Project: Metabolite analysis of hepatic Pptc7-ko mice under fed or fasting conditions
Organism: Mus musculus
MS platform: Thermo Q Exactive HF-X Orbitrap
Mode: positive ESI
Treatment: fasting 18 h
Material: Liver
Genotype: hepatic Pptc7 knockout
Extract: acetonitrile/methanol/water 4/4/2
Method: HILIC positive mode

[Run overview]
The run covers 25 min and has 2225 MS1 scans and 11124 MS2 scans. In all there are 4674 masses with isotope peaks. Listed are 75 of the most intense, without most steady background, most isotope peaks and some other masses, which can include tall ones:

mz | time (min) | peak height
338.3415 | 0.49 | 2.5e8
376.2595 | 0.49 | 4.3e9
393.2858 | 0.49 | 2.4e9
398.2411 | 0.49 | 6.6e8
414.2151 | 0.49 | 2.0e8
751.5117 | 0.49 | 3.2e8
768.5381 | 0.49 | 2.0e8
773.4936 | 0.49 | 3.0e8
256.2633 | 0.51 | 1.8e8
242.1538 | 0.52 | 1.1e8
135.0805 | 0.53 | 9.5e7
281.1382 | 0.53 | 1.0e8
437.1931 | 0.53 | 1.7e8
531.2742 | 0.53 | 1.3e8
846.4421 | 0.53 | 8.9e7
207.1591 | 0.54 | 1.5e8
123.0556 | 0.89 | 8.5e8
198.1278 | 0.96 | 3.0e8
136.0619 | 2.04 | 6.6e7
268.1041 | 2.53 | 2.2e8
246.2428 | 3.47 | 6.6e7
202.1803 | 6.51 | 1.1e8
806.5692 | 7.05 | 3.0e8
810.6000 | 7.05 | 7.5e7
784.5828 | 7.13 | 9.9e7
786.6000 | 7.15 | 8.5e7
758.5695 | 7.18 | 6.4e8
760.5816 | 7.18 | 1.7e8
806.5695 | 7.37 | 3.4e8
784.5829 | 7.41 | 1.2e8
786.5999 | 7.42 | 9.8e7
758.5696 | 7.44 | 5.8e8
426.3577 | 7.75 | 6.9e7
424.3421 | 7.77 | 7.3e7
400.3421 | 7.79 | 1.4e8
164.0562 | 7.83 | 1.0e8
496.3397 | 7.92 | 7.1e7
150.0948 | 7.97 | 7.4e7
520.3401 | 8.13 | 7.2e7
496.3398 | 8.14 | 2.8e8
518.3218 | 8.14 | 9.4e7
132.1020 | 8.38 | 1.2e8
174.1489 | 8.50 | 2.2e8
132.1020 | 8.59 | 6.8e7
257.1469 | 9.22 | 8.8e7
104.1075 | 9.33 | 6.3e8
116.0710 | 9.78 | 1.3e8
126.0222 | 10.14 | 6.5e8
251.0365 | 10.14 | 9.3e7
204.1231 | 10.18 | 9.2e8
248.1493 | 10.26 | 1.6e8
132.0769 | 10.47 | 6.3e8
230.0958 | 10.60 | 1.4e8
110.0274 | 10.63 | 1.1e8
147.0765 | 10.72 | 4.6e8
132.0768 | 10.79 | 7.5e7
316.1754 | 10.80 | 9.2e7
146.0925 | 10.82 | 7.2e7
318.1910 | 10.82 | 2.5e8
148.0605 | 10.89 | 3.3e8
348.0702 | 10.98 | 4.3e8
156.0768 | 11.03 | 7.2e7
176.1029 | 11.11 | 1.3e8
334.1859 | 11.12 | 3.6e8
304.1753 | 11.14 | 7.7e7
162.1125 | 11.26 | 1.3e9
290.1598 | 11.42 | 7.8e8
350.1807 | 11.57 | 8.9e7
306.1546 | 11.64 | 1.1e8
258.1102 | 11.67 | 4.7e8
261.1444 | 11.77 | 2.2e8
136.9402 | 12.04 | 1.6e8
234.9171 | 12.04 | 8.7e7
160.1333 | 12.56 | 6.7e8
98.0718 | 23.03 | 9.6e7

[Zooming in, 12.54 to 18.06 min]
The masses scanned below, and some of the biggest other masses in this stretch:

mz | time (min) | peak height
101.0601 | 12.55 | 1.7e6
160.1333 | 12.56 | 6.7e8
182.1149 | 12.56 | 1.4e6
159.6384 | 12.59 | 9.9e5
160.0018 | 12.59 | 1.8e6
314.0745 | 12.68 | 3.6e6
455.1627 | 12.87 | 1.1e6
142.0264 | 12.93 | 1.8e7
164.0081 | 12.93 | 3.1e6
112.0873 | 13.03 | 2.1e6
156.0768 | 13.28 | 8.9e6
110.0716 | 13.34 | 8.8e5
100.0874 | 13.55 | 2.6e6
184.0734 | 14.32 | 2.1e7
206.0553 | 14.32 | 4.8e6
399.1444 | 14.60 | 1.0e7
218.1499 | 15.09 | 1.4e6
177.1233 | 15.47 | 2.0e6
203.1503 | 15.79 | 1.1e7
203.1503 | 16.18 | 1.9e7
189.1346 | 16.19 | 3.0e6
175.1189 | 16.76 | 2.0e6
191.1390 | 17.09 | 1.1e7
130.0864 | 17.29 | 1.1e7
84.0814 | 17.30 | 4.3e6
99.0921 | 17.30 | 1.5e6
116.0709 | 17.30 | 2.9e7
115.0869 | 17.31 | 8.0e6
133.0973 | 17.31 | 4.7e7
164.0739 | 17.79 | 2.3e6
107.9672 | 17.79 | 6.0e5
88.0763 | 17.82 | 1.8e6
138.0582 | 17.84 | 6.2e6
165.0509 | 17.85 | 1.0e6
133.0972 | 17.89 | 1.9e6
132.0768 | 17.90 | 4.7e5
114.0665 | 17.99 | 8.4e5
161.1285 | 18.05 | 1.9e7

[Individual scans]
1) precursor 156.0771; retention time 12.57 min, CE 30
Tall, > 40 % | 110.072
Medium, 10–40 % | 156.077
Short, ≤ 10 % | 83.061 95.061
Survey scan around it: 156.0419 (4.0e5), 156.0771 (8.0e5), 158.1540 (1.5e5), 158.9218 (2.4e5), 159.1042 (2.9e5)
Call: histidine, NC(Cc1c[nH]cn1)C(=O)O; C6H9N3O2, [M+H]+. No standard was run. Likely class: Carboxylic acids and derivatives.
Annotated peaks: 156.077 = C6H10N3O2+ (precursor) | 110.072 = C5H8N3+ histidine immonium | 95.061 = C5H7N2+ (loss of CH3NO2)
Possible structures for C6H9N3O2 [M+H]+ (probability): histidine, NC(Cc1c[nH]cn1)C(=O)O 0.91 | other 0.09

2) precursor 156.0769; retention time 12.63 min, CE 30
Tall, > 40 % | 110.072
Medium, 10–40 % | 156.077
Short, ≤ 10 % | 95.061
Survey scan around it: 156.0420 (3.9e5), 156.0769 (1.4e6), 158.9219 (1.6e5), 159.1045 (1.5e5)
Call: histidine, NC(Cc1c[nH]cn1)C(=O)O; C6H9N3O2, [M+H]+. No standard was run. Likely class: Carboxylic acids and derivatives.
Annotated peaks: 156.077 = C6H10N3O2+ (precursor) | 110.072 = C5H8N3+ histidine immonium | 95.061 = C5H7N2+ (loss of CH3NO2)
Possible structures for C6H9N3O2 [M+H]+ (probability): histidine, NC(Cc1c[nH]cn1)C(=O)O 0.91 | other 0.09

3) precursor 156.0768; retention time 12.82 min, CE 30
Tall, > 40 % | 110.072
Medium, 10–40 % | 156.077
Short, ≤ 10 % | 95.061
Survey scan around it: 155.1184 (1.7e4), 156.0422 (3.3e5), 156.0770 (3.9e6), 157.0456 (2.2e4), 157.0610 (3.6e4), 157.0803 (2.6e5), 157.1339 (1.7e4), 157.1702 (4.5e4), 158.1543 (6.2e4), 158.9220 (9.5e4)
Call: histidine, NC(Cc1c[nH]cn1)C(=O)O; C6H9N3O2, [M+H]+. No standard was run. Likely class: Carboxylic acids and derivatives.
Annotated peaks: 156.077 = C6H10N3O2+ (precursor) | 110.072 = C5H8N3+ histidine immonium | 95.061 = C5H7N2+ (loss of CH3NO2)
Possible structures for C6H9N3O2 [M+H]+ (probability): histidine, NC(Cc1c[nH]cn1)C(=O)O 0.91 | other 0.09

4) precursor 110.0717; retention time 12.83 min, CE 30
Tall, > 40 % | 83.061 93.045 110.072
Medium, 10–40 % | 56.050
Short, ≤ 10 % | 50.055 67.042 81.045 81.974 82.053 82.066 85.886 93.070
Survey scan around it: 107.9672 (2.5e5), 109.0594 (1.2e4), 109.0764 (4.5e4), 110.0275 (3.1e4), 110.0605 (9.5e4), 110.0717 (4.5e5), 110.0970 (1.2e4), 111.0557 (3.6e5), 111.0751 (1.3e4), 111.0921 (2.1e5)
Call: The ion is C5H8N3+. Possibly formed in the source.
Annotated peaks: 110.072 = C5H8N3+ (precursor) | 93.045 = C5H5N2+ (loss of NH3) | 83.061 = C4H7N2+ (loss of HCN) | 81.045 = C4H5N2+ (loss of CH3N) | 56.050 = C3H6N+ (loss of C2H2N2)

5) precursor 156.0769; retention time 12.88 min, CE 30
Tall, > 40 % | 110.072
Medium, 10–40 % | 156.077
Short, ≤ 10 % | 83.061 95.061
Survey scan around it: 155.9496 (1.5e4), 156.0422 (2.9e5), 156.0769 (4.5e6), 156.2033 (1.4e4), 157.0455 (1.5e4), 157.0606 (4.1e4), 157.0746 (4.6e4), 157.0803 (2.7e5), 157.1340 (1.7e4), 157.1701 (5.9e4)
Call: histidine, NC(Cc1c[nH]cn1)C(=O)O; C6H9N3O2, [M+H]+. No standard was run.
Annotated peaks: 156.077 = C6H10N3O2+ (precursor) | 110.072 = C5H8N3+ histidine immonium | 95.061 = C5H7N2+ (loss of CH3NO2)
Possible structures for C6H9N3O2 [M+H]+ (probability): histidine, NC(Cc1c[nH]cn1)C(=O)O 0.91 | other 0.09

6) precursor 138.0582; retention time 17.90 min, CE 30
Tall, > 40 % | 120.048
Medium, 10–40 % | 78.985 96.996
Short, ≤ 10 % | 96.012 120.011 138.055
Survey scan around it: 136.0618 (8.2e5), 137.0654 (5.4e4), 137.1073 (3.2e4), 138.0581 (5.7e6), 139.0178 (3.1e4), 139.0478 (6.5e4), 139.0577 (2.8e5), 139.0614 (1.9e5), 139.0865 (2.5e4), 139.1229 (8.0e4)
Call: Neutral losses: H2O to 120.048, C3H9N to 78.985. No formula scored well. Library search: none.

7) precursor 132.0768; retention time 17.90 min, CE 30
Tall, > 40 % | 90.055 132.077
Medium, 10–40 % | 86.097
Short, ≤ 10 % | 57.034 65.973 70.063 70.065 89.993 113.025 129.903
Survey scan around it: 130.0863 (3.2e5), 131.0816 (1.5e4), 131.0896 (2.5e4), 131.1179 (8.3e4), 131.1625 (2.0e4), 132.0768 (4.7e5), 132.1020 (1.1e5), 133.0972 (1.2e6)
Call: Likely Creatine, CN(CC(=O)O)C(=N)N (C4H9N3O2, [M+H]+). Likely class: Carboxylic acids and derivatives.
Annotated peaks: 132.077 = C4H10N3O2+ (precursor) | 90.055 = C3H8NO2+ (loss of CH2N2) | 57.034 = C3H5O+ (loss of CH5N3O)
Possible structures for C4H9N3O2 [M+H]+ (probability): Creatine, CN(CC(=O)O)C(=N)N 0.86 | other 0.14

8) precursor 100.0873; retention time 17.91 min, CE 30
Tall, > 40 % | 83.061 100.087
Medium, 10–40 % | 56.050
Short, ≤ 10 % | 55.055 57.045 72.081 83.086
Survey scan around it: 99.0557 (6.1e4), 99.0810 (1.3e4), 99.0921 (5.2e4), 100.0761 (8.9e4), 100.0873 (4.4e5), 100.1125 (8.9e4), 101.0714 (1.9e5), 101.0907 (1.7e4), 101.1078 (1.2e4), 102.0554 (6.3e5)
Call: Ion C4H10N3+, likely [M+H]+ of C4H9N3; structure open.
Annotated peaks: 100.087 = C4H10N3+ (precursor) | 83.061 = C4H7N2+ (loss of NH3) | 57.045 = C2H5N2+ (loss of C2H5N) | 56.050 = C3H6N+ (loss of CH4N2)

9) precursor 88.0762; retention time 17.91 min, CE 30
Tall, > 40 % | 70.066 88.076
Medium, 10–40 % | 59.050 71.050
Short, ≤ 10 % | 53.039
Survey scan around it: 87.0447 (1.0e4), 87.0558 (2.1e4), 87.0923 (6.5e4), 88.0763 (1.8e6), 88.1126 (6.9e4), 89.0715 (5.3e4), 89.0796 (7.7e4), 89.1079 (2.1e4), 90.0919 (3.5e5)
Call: Ion C4H10NO+, likely [M+H]+ of C4H9NO; structure open.
Annotated peaks: 88.076 = C4H10NO+ (precursor) | 71.050 = C4H7O+ (loss of NH3) | 70.066 = C4H8N+ (loss of H2O) | 59.050 = C3H7O+ (loss of CH3N) | 53.039 = C4H5+ (loss of H2O + NH3)
Possible structures for C4H9NO [M+H]+ (probability): 3-aminobut-3-en-2-ol, C=C(N)C(C)O 0.12 | 1-aminobut-3-en-1-ol, C=CCC(N)O 0.04 | 2-methylazetidin-2-ol, CC1(O)CCN1 0.04 | other 0.80

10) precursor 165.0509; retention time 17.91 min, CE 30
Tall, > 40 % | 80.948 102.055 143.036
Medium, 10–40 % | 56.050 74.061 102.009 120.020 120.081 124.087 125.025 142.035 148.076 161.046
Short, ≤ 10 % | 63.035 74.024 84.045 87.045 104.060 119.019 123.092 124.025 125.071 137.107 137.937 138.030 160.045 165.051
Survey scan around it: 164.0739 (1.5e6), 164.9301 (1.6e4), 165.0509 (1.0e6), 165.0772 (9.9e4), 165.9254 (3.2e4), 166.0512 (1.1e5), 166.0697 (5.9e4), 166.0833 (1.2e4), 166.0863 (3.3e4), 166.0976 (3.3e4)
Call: Likely magnesium adduct ion: MgC6H9N2O2+. This scan alone may not settle the call.

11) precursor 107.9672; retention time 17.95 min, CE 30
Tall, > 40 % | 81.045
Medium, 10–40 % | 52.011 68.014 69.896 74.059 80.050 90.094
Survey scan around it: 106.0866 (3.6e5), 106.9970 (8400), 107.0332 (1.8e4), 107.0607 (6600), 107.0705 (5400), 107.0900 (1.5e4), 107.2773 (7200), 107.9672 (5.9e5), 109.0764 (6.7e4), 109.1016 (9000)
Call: No formula scored well. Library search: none.

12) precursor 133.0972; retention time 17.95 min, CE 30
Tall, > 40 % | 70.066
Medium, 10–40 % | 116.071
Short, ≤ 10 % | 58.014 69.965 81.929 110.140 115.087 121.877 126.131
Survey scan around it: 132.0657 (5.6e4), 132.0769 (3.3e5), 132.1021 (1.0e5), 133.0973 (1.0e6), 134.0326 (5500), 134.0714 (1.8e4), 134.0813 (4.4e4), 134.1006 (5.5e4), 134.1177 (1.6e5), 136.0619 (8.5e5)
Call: Likely Ornithine, NCCCC(N)C(=O)O (C5H12N2O2, [M+H]+). Likely class: Carboxylic acids and derivatives.
Annotated peaks: 116.071 = C5H10NO2+ (loss of NH3) | 115.087 = C5H11N2O+ (loss of H2O) | 70.066 = C4H8N+ (loss of CH5NO2)
Possible structures for C5H12N2O2 [M+H]+ (probability): Ornithine, NCCCC(N)C(=O)O 0.82 | other 0.18

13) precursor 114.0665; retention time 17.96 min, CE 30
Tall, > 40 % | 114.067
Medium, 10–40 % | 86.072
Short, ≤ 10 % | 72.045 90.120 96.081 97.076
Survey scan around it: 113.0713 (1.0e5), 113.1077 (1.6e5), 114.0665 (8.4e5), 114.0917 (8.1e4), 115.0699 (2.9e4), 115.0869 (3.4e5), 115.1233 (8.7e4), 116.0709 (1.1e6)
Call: Ion C4H8N3O+, likely [M+H]+ of C4H7N3O; structure open. This scan alone may not settle the call.
Annotated peaks: 114.067 = C4H8N3O+ (precursor) | 86.072 = C3H8N3+ (loss of CO) | 72.045 = C3H6NO+ (loss of CH2N2)
Possible structures (probability): Creatinine, CN1CC(=O)NC1=N as [M+H]+ 0.48 | Creatine, CN(CC(=O)O)C(=N)N as [M+H-H2O]+ 0.06 | other 0.46

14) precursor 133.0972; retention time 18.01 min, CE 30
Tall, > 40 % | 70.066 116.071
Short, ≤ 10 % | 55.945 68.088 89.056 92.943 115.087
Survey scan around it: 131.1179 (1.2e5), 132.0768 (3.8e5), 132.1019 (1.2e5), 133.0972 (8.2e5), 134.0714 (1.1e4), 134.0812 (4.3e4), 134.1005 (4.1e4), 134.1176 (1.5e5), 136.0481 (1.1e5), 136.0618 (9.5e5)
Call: Likely Ornithine, NCCCC(N)C(=O)O (C5H12N2O2, [M+H]+). Likely class: Carboxylic acids and derivatives.
Annotated peaks: 116.071 = C5H10NO2+ (loss of NH3) | 115.087 = C5H11N2O+ (loss of H2O) | 70.066 = C4H8N+ (loss of CH5NO2)
Possible structures for C5H12N2O2 [M+H]+ (probability): Ornithine, NCCCC(N)C(=O)O 0.83 | other 0.17

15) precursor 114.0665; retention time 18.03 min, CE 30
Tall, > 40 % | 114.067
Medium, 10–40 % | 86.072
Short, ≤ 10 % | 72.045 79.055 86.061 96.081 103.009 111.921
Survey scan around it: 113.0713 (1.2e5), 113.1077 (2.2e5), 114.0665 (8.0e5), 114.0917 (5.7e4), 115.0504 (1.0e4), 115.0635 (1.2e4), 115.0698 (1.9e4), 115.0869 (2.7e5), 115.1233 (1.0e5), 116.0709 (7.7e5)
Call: Tentatively Creatinine, CN1CC(=O)NC1=N or a related isomer (C4H7N3O, [M+H]+). Likely class: Carboxylic acids and derivatives.
Annotated peaks: 114.067 = C4H8N3O+ (precursor) | 86.072 = C3H8N3+ (loss of CO) | 72.045 = C3H6NO+ (loss of CH2N2)
Possible structures (probability): Creatinine, CN1CC(=O)NC1=N as [M+H]+ 0.37 | Creatine, CN(CC(=O)O)C(=N)N as [M+H-H2O]+ 0.07 | other 0.56

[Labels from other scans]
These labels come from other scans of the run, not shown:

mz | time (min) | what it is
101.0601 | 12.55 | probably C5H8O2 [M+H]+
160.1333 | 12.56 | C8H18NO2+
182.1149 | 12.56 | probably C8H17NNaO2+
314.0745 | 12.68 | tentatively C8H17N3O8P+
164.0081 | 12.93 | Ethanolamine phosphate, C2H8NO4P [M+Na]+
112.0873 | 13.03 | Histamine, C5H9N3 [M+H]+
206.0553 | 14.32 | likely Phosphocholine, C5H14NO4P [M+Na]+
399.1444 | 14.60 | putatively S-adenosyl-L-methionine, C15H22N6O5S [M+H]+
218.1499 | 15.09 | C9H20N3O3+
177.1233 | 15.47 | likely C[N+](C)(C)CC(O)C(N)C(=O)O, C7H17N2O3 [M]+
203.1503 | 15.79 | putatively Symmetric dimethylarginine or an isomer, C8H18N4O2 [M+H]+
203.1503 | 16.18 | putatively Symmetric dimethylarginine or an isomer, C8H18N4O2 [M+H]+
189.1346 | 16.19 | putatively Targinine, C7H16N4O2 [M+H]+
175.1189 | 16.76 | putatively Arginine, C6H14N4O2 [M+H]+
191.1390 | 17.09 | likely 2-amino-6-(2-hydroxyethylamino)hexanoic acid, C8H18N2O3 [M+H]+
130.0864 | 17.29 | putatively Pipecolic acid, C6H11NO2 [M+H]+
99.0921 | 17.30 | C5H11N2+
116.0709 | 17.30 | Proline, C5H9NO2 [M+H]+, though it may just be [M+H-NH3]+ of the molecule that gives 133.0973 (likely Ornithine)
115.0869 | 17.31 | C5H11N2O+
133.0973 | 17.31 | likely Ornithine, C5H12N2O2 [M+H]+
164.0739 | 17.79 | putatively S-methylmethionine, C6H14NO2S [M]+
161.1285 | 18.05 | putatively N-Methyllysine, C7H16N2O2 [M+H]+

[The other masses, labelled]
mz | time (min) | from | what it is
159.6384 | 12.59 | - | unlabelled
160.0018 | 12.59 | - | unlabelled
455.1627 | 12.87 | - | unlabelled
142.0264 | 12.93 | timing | probably [M+H]+ of the molecule that gives 164.0081 (Ethanolamine phosphate)
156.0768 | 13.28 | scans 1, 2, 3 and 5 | histidine, C6H9N3O2 [M+H]+
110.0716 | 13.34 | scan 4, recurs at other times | C5H8N3+ (perhaps background, or a peak's tail)
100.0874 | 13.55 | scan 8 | probably C4H9N3 [M+H]+
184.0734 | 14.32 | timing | probably [M+H]+ of the molecule that gives 206.0553 (likely Phosphocholine)
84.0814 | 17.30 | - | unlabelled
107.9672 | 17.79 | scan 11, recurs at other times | unlabelled (perhaps background, or a peak's tail)
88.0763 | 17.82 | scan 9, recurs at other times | probably C4H9NO [M+H]+ (perhaps background, or a peak's tail)
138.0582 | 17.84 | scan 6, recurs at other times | unlabelled (perhaps background, or a peak's tail)
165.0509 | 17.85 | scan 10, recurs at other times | probably a magnesium adduct ion (perhaps background, or a peak's tail)
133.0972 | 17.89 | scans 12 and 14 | likely Ornithine, C5H12N2O2 [M+H]+
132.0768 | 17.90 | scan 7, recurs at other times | likely Creatine, C4H9N3O2 [M+H]+ (perhaps background, or a peak's tail)
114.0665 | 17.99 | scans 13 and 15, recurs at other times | tentatively Creatinine or an isomer, C4H7N3O [M+H]+ (perhaps background, or a peak's tail)

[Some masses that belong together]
- At 12.93 min, 2 masses probably come from one molecule, Ethanolamine phosphate (C2H8NO4P): 164.0081 [M+Na]+ and 142.0264 [M+H]+.
- At 14.32 min, 2 masses probably come from one molecule, likely Phosphocholine (C5H14NO4P): 206.0553 [M+Na]+ and 184.0734 [M+H]+.